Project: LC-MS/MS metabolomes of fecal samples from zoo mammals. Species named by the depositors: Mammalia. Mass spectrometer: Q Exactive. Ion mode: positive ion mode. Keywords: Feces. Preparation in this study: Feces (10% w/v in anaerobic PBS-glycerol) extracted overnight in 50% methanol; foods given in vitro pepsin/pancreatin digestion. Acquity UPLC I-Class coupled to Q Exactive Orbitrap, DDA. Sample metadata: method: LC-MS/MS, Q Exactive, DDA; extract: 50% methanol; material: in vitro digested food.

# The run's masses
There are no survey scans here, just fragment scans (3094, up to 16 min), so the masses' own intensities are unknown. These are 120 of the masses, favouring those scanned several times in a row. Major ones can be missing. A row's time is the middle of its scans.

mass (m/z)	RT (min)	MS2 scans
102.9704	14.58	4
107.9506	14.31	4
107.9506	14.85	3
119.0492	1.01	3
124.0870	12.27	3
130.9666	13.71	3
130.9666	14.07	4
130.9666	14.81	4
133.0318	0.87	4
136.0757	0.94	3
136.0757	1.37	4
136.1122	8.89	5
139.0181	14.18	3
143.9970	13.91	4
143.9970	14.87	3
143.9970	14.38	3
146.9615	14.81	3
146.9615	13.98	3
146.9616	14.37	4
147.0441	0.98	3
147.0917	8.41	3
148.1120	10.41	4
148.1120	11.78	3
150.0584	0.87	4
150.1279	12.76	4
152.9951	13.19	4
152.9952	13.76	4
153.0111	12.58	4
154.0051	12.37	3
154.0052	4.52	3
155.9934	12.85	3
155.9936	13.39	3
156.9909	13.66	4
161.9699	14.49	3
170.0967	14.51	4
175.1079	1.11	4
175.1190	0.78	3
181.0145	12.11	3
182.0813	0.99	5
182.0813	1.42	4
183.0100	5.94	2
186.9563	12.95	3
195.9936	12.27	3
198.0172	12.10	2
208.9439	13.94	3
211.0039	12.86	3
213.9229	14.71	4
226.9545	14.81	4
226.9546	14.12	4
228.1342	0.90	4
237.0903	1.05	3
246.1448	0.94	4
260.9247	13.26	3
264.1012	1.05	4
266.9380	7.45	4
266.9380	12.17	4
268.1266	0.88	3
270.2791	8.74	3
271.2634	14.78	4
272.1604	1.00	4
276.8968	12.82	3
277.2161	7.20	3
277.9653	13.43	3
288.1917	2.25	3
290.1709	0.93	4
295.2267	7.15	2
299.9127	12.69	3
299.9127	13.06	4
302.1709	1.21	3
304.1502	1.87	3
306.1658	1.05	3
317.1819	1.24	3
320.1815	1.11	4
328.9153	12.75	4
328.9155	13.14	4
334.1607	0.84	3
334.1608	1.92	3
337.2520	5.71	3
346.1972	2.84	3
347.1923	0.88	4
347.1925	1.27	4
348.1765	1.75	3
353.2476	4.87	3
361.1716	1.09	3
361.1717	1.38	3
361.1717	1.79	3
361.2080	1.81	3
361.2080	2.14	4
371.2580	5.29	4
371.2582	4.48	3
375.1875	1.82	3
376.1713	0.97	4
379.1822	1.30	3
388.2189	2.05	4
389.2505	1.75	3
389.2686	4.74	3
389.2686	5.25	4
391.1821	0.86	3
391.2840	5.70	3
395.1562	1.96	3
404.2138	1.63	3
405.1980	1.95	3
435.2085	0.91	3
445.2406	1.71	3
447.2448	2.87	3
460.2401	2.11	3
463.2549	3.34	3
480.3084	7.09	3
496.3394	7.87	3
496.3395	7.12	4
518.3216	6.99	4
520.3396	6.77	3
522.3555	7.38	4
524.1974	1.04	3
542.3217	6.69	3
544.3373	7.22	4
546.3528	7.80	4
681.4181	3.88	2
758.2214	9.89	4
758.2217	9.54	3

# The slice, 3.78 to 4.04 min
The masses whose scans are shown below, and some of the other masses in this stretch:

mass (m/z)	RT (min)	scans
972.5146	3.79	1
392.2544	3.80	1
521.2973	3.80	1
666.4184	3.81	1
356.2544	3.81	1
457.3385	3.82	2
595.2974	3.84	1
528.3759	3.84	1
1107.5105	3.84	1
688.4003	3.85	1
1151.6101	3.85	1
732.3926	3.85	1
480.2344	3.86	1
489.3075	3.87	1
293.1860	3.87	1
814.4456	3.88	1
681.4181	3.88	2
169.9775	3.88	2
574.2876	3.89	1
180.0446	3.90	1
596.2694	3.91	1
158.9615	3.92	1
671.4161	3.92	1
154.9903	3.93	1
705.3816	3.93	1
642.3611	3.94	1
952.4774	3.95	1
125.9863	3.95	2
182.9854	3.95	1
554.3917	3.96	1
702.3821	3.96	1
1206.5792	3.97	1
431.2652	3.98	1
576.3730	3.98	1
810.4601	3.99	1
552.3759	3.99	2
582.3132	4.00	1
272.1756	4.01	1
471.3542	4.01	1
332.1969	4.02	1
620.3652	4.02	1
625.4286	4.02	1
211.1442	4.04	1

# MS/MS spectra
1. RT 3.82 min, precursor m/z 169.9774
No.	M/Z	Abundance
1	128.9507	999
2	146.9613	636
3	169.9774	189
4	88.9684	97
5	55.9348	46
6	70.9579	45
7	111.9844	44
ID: Reads as inorganic or metal-containing ion. Estimated probability 0.80.

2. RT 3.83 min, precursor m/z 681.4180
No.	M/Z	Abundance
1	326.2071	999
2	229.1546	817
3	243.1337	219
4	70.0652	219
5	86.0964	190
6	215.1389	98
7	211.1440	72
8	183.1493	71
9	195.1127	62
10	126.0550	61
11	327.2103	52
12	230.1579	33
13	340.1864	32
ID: Composition C33H57N6O9+; not identified further. Estimated probability 0.98.
Peaks:
- 326.2071: C16H28N3O4+
- 243.1337: C11H19N2O4+
- 229.1546: C11H21N2O3+
- 215.1389: C10H19N2O3+
- 211.1440: C11H19N2O2+
- 195.1127: C10H15N2O2+
- 183.1493: C10H19N2O+
- 126.0550: C6H8NO2+
- 86.0964: C5H12N+
- 70.0652: C4H8N+

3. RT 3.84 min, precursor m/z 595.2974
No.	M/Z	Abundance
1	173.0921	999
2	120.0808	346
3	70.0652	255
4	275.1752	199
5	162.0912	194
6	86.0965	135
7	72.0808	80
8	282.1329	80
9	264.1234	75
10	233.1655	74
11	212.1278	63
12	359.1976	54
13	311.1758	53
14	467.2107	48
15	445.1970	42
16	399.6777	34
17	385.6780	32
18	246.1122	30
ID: Ranked ion formulas (unconfirmed): C28H43N4O10+, score 0.24. Small ions: 173.0921 C7H13N2O3+, 120.0808 C8H10N+, 86.0965 C5H12N+, 72.0808 C4H10N+, 70.0652 C4H8N+. Commonly read as 120.0808 (phenylalanine immonium), 70.0652 (proline immonium), though other structures fit.

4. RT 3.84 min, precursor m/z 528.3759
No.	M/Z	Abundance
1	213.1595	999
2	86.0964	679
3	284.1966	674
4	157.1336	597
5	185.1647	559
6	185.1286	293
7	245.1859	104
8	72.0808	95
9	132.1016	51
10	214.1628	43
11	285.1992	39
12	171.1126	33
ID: Composition C26H50N5O6+; not identified further. Estimated probability 1.00.
Peaks:
- 284.1966: C14H26N3O3+
- 245.1859: C12H25N2O3+
- 213.1595: C11H21N2O2+
- 185.1647: C10H21N2O+
- 185.1286: C9H17N2O2+
- 157.1336: C8H17N2O+
- 132.1016: C6H14NO2+
- 86.0964: C5H12N+
- 72.0808: C4H10N+

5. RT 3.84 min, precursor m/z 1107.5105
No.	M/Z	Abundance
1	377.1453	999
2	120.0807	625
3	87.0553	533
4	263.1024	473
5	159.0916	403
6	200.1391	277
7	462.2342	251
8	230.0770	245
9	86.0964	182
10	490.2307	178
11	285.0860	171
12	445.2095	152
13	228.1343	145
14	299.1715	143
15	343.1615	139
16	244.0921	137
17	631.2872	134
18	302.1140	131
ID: Small ions: 159.0916 C10H11N2+, 120.0807 C8H10N+, 87.0553 C3H7N2O+, 86.0964 C5H12N+. Commonly read as 159.0916 (tryptophan immonium), 120.0807 (phenylalanine immonium), 86.0964 (leucine or isoleucine immonium), though other structures fit.

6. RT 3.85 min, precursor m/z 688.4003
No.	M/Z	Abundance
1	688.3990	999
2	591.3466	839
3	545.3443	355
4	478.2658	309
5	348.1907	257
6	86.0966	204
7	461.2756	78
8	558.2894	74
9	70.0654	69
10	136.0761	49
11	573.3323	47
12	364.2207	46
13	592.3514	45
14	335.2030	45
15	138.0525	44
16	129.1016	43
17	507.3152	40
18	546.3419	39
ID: Small ions: 136.0761 C8H10NO+, 86.0966 C5H12N+, 70.0654 C4H8N+. Commonly read as 86.0966 (leucine or isoleucine immonium), though other structures fit.

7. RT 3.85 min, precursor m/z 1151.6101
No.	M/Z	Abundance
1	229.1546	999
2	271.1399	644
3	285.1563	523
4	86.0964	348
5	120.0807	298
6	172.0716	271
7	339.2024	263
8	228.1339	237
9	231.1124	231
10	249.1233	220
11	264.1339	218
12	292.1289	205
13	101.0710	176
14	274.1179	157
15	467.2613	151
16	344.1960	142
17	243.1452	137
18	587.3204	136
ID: Small ions: 172.0716 C6H10N3O3+, 120.0807 C8H10N+, 101.0710 C4H9N2O+, 86.0964 C5H12N+. Commonly read as 120.0807 (phenylalanine immonium), 86.0964 (leucine or isoleucine immonium), though other structures fit.

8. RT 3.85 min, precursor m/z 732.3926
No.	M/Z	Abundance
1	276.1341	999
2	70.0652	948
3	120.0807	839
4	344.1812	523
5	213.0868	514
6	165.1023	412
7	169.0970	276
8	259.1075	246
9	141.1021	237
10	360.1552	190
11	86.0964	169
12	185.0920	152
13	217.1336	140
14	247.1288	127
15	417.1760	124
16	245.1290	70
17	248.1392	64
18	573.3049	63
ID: Best ion formula, uncertain: C35H54N7O10+. Estimated probability 0.56.
Peaks:
- 360.1552: C18H22N3O5+
- 344.1812: C15H26N3O6+
- 276.1341: C14H18N3O3+
- 259.1075: C14H15N2O3+
- 248.1392: C13H18N3O2+
- 247.1288: C10H19N2O5+
- 245.1290: C14H17N2O2+
- 217.1336: C13H17N2O+
- 213.0868: C9H13N2O4+
- 185.0920: C8H13N2O3+
- 169.0970: C8H13N2O2+
- 165.1023: C9H13N2O+
- 141.1021: C7H13N2O+
- 120.0807: C8H10N+
- 86.0964: C5H12N+
- 70.0652: C4H8N+
Possible structures for C35H53N7O10 [M+H]+ (probability):
- CC(C)CC(N)C(=O)N1CCCC1C(=O)NC(Cc1ccccc1)C(=O)NC(CC(=O)O)C(=O)NC(CCC(N)=O)C(=O)NC(CC(C)C)C(=O)O: 0.16
- CCC(C)C(NC(=O)CNC(=O)C(CC(=O)O)NC(=O)C(Cc1ccccc1)NC(=O)C1CCCN1C(=O)C(C)N)C(=O)NC(CC(C)C)C(=O)O: 0.08
- CC(C)CC(NC(=O)C1CCCN1C(=O)C1CCCN1C(=O)C(CO)NC(=O)C(Cc1ccccc1)NC(=O)C(NC(=O)C(C)N)C(C)O)C(=O)O: 0.04
- CC(C)CC(N)C(=O)N1CCCC1C(=O)NC(Cc1ccccc1)C(=O)NC(CC(N)=O)C(=O)NC(CCC(=O)O)C(=O)NC(CC(C)C)C(=O)O: 0.03
- not listed: 0.69

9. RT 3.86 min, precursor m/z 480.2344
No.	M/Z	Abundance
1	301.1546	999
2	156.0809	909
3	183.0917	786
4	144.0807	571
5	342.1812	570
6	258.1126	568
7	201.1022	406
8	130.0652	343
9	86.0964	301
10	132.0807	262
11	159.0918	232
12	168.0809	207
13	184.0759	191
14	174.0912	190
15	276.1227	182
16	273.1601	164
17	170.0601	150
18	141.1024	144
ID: Ion C23H34N3O8+, likely [M+H]+ of C23H33N3O8; structure open. Estimated probability 0.96.
Peaks:
- 342.1812: C19H24N3O3+
- 301.1546: C17H21N2O3+
- 276.1227: C15H18NO4+
- 273.1601: C16H21N2O2+
- 258.1126: C15H16NO3+
- 201.1022: C12H13N2O+
- 184.0759: C12H10NO+
- 183.0917: C12H11N2+
- 174.0912: C11H12NO+
- 170.0601: C11H8NO+
- 168.0809: C12H10N+
- 159.0918: C10H11N2+
- 156.0809: C11H10N+
- 144.0807: C10H10N+
- 141.1024: C7H13N2O+
- 132.0807: C9H10N+
- 130.0652: C9H8N+
- 86.0964: C5H12N+

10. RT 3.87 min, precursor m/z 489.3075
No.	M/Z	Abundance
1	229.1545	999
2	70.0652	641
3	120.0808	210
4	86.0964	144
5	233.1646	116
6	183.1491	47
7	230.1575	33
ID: Composition C26H41N4O5+; not identified further. Estimated probability 0.91. Class: Polypeptides.
Peaks:
- 233.1646: C14H21N2O+
- 229.1545: C11H21N2O3+
- 183.1491: C10H19N2O+
- 120.0808: C8H10N+
- 86.0964: C5H12N+
- 70.0652: C4H8N+

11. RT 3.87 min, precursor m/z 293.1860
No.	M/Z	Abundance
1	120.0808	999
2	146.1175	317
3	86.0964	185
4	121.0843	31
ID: Ion C16H25N2O3+, likely [M+H]+ of C16H24N2O3; structure open. Estimated probability 1.00.
Peaks:
- 146.1175: C7H16NO2+
- 120.0808: C8H10N+
- 86.0964: C5H12N+
Possible structures for C16H24N2O3 [M+H]+ (probability):
- COC(=O)C(CC(C)C)NC(=O)C(N)Cc1ccccc1: 0.46
- COC(=O)C(Cc1ccccc1)NC(=O)C(N)CC(C)C: 0.07
- CCC(C)C(NC(=O)C(N)Cc1ccccc1)C(=O)OC (in silico): 0.03
- not listed: 0.44

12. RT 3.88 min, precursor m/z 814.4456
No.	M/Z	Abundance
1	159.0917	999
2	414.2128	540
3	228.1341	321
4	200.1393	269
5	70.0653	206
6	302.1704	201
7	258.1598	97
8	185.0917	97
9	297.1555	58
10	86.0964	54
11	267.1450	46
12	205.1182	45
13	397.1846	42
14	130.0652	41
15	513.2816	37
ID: Ion C39H60N9O10+, likely [M+H]+ of C39H59N9O10; structure open. Estimated probability 0.97.
Peaks:
- 302.1704: C13H24N3O5+
- 297.1555: C13H21N4O4+
- 267.1450: C12H19N4O3+
- 258.1598: C15H20N3O+
- 228.1341: C10H18N3O3+
- 205.1182: C8H17N2O4+
- 200.1393: C9H18N3O2+
- 185.0917: C8H13N2O3+
- 159.0917: C10H11N2+
- 130.0652: C9H8N+
- 86.0964: C5H12N+
- 70.0653: C4H8N+
Possible structures for C39H59N9O10 [M+H]+ (probability):
- CC(C)CC(NC(=O)C(N)CC(N)=O)C(=O)NC(Cc1c[nH]c2ccccc12)C(=O)NC(C(=O)N1CCCC1C(=O)NC(CO)C(=O)NC(C(=O)O)C(C)C)C(C)C (in silico): 0.11
- not listed: 0.89

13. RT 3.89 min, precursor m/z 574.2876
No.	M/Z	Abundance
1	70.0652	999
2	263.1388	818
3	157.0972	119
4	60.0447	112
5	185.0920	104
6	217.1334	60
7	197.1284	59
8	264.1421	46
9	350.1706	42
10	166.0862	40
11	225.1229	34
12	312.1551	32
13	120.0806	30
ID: Ranked ion formulas (unconfirmed): C28H40N5O8+, score 0.11. Small ions: 157.0972 C7H13N2O2+, 70.0652 C4H8N+, 60.0447 C2H6NO+. Commonly read as 70.0652 (proline immonium), though other structures fit.

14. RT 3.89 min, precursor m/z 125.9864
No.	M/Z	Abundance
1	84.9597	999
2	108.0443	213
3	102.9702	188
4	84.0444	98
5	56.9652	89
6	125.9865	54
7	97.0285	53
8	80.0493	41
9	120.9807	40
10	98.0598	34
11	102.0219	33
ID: Likely calcium adduct ion: CaC3H4NO2+. Estimated probability 0.65.

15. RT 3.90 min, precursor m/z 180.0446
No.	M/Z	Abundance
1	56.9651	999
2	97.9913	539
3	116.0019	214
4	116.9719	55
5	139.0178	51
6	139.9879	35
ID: Likely calcium adduct ion: CaC6H10N3O+. Estimated probability 0.94.

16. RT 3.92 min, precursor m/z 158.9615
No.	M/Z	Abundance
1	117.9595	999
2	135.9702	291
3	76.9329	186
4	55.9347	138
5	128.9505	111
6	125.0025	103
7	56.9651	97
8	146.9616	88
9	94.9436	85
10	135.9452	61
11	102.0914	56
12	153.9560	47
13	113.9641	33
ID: Reads as salt cluster ion. Estimated probability 0.80.

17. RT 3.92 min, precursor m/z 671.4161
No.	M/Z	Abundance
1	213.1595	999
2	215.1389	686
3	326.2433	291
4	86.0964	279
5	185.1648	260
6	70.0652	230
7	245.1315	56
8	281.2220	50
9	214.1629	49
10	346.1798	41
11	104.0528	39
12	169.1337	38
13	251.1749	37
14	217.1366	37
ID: Best ion formula, uncertain: C32H59N6O7S+. Estimated probability 0.56.
Peaks:
- 326.2433: C17H32N3O3+
- 281.2220: C16H29N2O2+
- 215.1389: C10H19N2O3+
- 213.1595: C11H21N2O2+
- 185.1648: C10H21N2O+
- 86.0964: C5H12N+
- 70.0652: C4H8N+
Possible structures for C32H58N6O7S [M+H]+ (probability):
- CSCCC(NC(=O)C(NC(=O)C(N)CC(C)C)C(C)C)C(=O)NC(CC(C)C)C(=O)N1CCCC1C(=O)NC(C(=O)O)C(C)C (in silico): 0.12
- not listed: 0.88

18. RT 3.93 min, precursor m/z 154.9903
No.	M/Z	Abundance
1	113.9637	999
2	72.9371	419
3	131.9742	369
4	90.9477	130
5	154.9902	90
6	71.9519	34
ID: Reads as inorganic or metal-containing ion. Estimated probability 0.80.

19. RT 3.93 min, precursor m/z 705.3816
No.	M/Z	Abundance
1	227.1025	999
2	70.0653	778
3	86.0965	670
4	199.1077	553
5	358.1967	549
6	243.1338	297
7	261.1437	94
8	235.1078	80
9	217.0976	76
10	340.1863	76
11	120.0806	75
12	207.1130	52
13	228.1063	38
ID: Small ions: 120.0806 C8H10N+, 86.0965 C5H12N+, 70.0653 C4H8N+. Commonly read as 86.0965 (leucine or isoleucine immonium), 70.0653 (proline immonium), though other structures fit.

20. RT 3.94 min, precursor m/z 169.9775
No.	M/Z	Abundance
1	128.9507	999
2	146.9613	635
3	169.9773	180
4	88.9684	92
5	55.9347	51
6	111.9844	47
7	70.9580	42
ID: Reads as inorganic or metal-containing ion. Estimated probability 0.80.

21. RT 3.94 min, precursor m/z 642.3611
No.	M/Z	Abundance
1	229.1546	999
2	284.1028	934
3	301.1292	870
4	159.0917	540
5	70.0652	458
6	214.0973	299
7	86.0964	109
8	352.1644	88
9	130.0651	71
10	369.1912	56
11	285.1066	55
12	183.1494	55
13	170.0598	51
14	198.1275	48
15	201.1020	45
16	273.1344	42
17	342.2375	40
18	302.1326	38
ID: Ion C32H48N7O7+, likely [M+H]+ of C32H47N7O7; structure open. Estimated probability 0.99. Class: Polypeptides.
Peaks:
- 301.1292: C15H17N4O3+
- 284.1028: C15H14N3O3+
- 273.1344: C14H17N4O2+
- 229.1546: C11H21N2O3+
- 214.0973: C12H12N3O+
- 201.1020: C12H13N2O+
- 198.1275: C14H16N+
- 183.1494: C10H19N2O+
- 170.0598: C11H8NO+
- 159.0917: C10H11N2+
- 130.0651: C9H8N+
- 86.0964: C5H12N+
- 70.0652: C4H8N+

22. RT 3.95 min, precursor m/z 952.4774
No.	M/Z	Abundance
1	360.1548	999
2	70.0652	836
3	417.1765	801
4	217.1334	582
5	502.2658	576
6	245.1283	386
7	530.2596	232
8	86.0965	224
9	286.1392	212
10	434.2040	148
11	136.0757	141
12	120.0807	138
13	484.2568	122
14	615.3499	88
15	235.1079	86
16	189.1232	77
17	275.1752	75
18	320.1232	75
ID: Ion C46H66N9O13+, likely [M+H]+ of C46H65N9O13; structure open. Estimated probability 0.86.
Peaks:
- 360.1548: C18H22N3O5+
- 320.1232: C15H18N3O5+
- 286.1392: C12H20N3O5+
- 275.1752: C16H23N2O2+
- 245.1283: C14H17N2O2+
- 235.1079: C12H15N2O3+
- 217.1334: C13H17N2O+
- 189.1232: C8H17N2O3+
- 136.0757: C8H10NO+
- 120.0807: C8H10N+
- 86.0965: C5H12N+
- 70.0652: C4H8N+

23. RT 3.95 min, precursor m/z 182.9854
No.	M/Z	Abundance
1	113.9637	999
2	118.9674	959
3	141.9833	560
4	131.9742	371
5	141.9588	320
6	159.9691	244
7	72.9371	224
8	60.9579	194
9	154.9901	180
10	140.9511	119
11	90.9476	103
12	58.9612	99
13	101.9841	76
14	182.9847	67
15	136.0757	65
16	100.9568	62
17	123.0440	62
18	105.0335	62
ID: Reads as inorganic or metal-containing ion. Estimated probability 0.80.

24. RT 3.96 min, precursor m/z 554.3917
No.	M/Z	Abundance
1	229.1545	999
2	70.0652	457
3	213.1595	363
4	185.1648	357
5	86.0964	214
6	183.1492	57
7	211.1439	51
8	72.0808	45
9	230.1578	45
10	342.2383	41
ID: Ion C28H52N5O6+, likely [M+H]+ of C28H51N5O6; structure open. Estimated probability 0.98.
Peaks:
- 342.2383: C17H32N3O4+
- 229.1545: C11H21N2O3+
- 213.1595: C11H21N2O2+
- 211.1439: C11H19N2O2+
- 185.1648: C10H21N2O+
- 183.1492: C10H19N2O+
- 86.0964: C5H12N+
- 72.0808: C4H10N+
- 70.0652: C4H8N+

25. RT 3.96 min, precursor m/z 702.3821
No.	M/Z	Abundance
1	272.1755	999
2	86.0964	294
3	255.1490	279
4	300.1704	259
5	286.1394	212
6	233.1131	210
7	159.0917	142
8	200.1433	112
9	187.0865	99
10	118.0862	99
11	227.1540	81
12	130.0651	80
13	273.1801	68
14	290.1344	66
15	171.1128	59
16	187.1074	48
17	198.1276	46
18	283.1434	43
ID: Ion C34H52N7O9+, likely [M+H]+ of C34H51N7O9; structure open. Estimated probability 0.98.
Peaks:
- 300.1704: C17H22N3O2+
- 290.1344: C11H20N3O6+
- 286.1394: C12H20N3O5+
- 283.1434: C17H19N2O2+
- 272.1755: C16H22N3O+
- 255.1490: C16H19N2O+
- 233.1131: C9H17N2O5+
- 227.1540: C15H19N2+
- 200.1433: C14H18N+
- 198.1276: C14H16N+
- 187.1074: C8H15N2O3+
- 187.0865: C11H11N2O+
- 171.1128: C8H15N2O2+
- 159.0917: C10H11N2+
- 130.0651: C9H8N+
- 118.0862: C5H12NO2+
- 86.0964: C5H12N+

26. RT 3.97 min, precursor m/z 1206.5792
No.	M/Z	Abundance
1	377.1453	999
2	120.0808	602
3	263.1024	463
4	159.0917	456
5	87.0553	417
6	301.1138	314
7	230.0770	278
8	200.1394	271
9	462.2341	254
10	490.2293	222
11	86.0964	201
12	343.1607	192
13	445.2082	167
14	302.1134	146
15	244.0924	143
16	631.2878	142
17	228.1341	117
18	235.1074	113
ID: Best ion formula, uncertain: C56H80N13O17+. Estimated probability 0.68.
Peaks:
- 377.1453: C17H21N4O6+
- 302.1134: C15H16N3O4+
- 301.1138: C11H17N4O6+
- 263.1024: C13H15N2O4+
- 244.0924: C9H14N3O5+
- 235.1074: C12H15N2O3+
- 230.0770: C8H12N3O5+
- 228.1341: C10H18N3O3+
- 200.1394: C9H18N3O2+
- 159.0917: C10H11N2+
- 120.0808: C8H10N+
- 87.0553: C3H7N2O+
- 86.0964: C5H12N+

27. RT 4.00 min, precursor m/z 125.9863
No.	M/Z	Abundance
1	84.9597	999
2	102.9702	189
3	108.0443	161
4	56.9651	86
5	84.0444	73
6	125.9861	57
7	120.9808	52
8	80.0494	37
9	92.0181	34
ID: Likely calcium adduct ion: CaC3H4NO2+. Estimated probability 0.65.

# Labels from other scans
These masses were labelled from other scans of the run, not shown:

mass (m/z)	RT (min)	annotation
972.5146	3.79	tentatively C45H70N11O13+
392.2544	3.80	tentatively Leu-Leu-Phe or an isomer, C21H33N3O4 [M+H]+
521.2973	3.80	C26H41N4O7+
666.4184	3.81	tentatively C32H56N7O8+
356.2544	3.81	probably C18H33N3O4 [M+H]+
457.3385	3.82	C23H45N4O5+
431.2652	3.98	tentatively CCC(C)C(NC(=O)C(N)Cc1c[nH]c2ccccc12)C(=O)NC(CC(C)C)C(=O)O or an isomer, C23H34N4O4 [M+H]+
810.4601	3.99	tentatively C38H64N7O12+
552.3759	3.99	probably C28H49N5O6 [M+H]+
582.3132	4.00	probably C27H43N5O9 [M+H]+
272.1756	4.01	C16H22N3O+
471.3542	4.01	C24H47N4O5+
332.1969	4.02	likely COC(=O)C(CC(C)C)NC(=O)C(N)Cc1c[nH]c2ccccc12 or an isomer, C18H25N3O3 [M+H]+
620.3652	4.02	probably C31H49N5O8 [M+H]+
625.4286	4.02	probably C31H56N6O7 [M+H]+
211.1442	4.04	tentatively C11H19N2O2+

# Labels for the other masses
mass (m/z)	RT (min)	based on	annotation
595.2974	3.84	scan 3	unlabelled
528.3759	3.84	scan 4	C26H50N5O6+
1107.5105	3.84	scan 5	unlabelled
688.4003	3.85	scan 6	unlabelled
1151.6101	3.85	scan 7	unlabelled
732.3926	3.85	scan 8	tentatively C35H54N7O10+
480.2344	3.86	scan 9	probably C23H33N3O8 [M+H]+
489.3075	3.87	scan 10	C26H41N4O5+
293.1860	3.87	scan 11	probably C16H24N2O3 [M+H]+
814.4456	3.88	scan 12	probably C39H59N9O10 [M+H]+
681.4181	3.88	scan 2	C33H57N6O9+
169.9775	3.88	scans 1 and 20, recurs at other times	probably an inorganic or metal-containing ion (perhaps background, or a peak's tail)
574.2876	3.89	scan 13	unlabelled
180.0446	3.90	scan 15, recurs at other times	probably a calcium adduct ion (perhaps background, or a peak's tail)
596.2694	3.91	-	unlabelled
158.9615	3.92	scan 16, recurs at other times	probably a salt cluster ion (perhaps background, or a peak's tail)
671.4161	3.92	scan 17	tentatively C32H59N6O7S+
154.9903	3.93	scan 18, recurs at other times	probably an inorganic or metal-containing ion (perhaps background, or a peak's tail)
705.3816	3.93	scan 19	unlabelled
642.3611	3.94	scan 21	probably C32H47N7O7 [M+H]+
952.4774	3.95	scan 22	probably C46H65N9O13 [M+H]+
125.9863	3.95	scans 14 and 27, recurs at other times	probably a calcium adduct ion (perhaps background, or a peak's tail)
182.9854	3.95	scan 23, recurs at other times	probably an inorganic or metal-containing ion (perhaps background, or a peak's tail)
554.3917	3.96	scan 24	probably C28H51N5O6 [M+H]+
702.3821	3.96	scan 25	probably C34H51N7O9 [M+H]+
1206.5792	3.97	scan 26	tentatively C56H80N13O17+
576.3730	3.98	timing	probably [M+Na]+ of the molecule that gives 554.3917 (C28H51N5O6)

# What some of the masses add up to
- At 3.96 min, 2 masses probably come from one molecule, C28H51N5O6: 554.3917 [M+H]+ and 576.3730 [M+Na]+.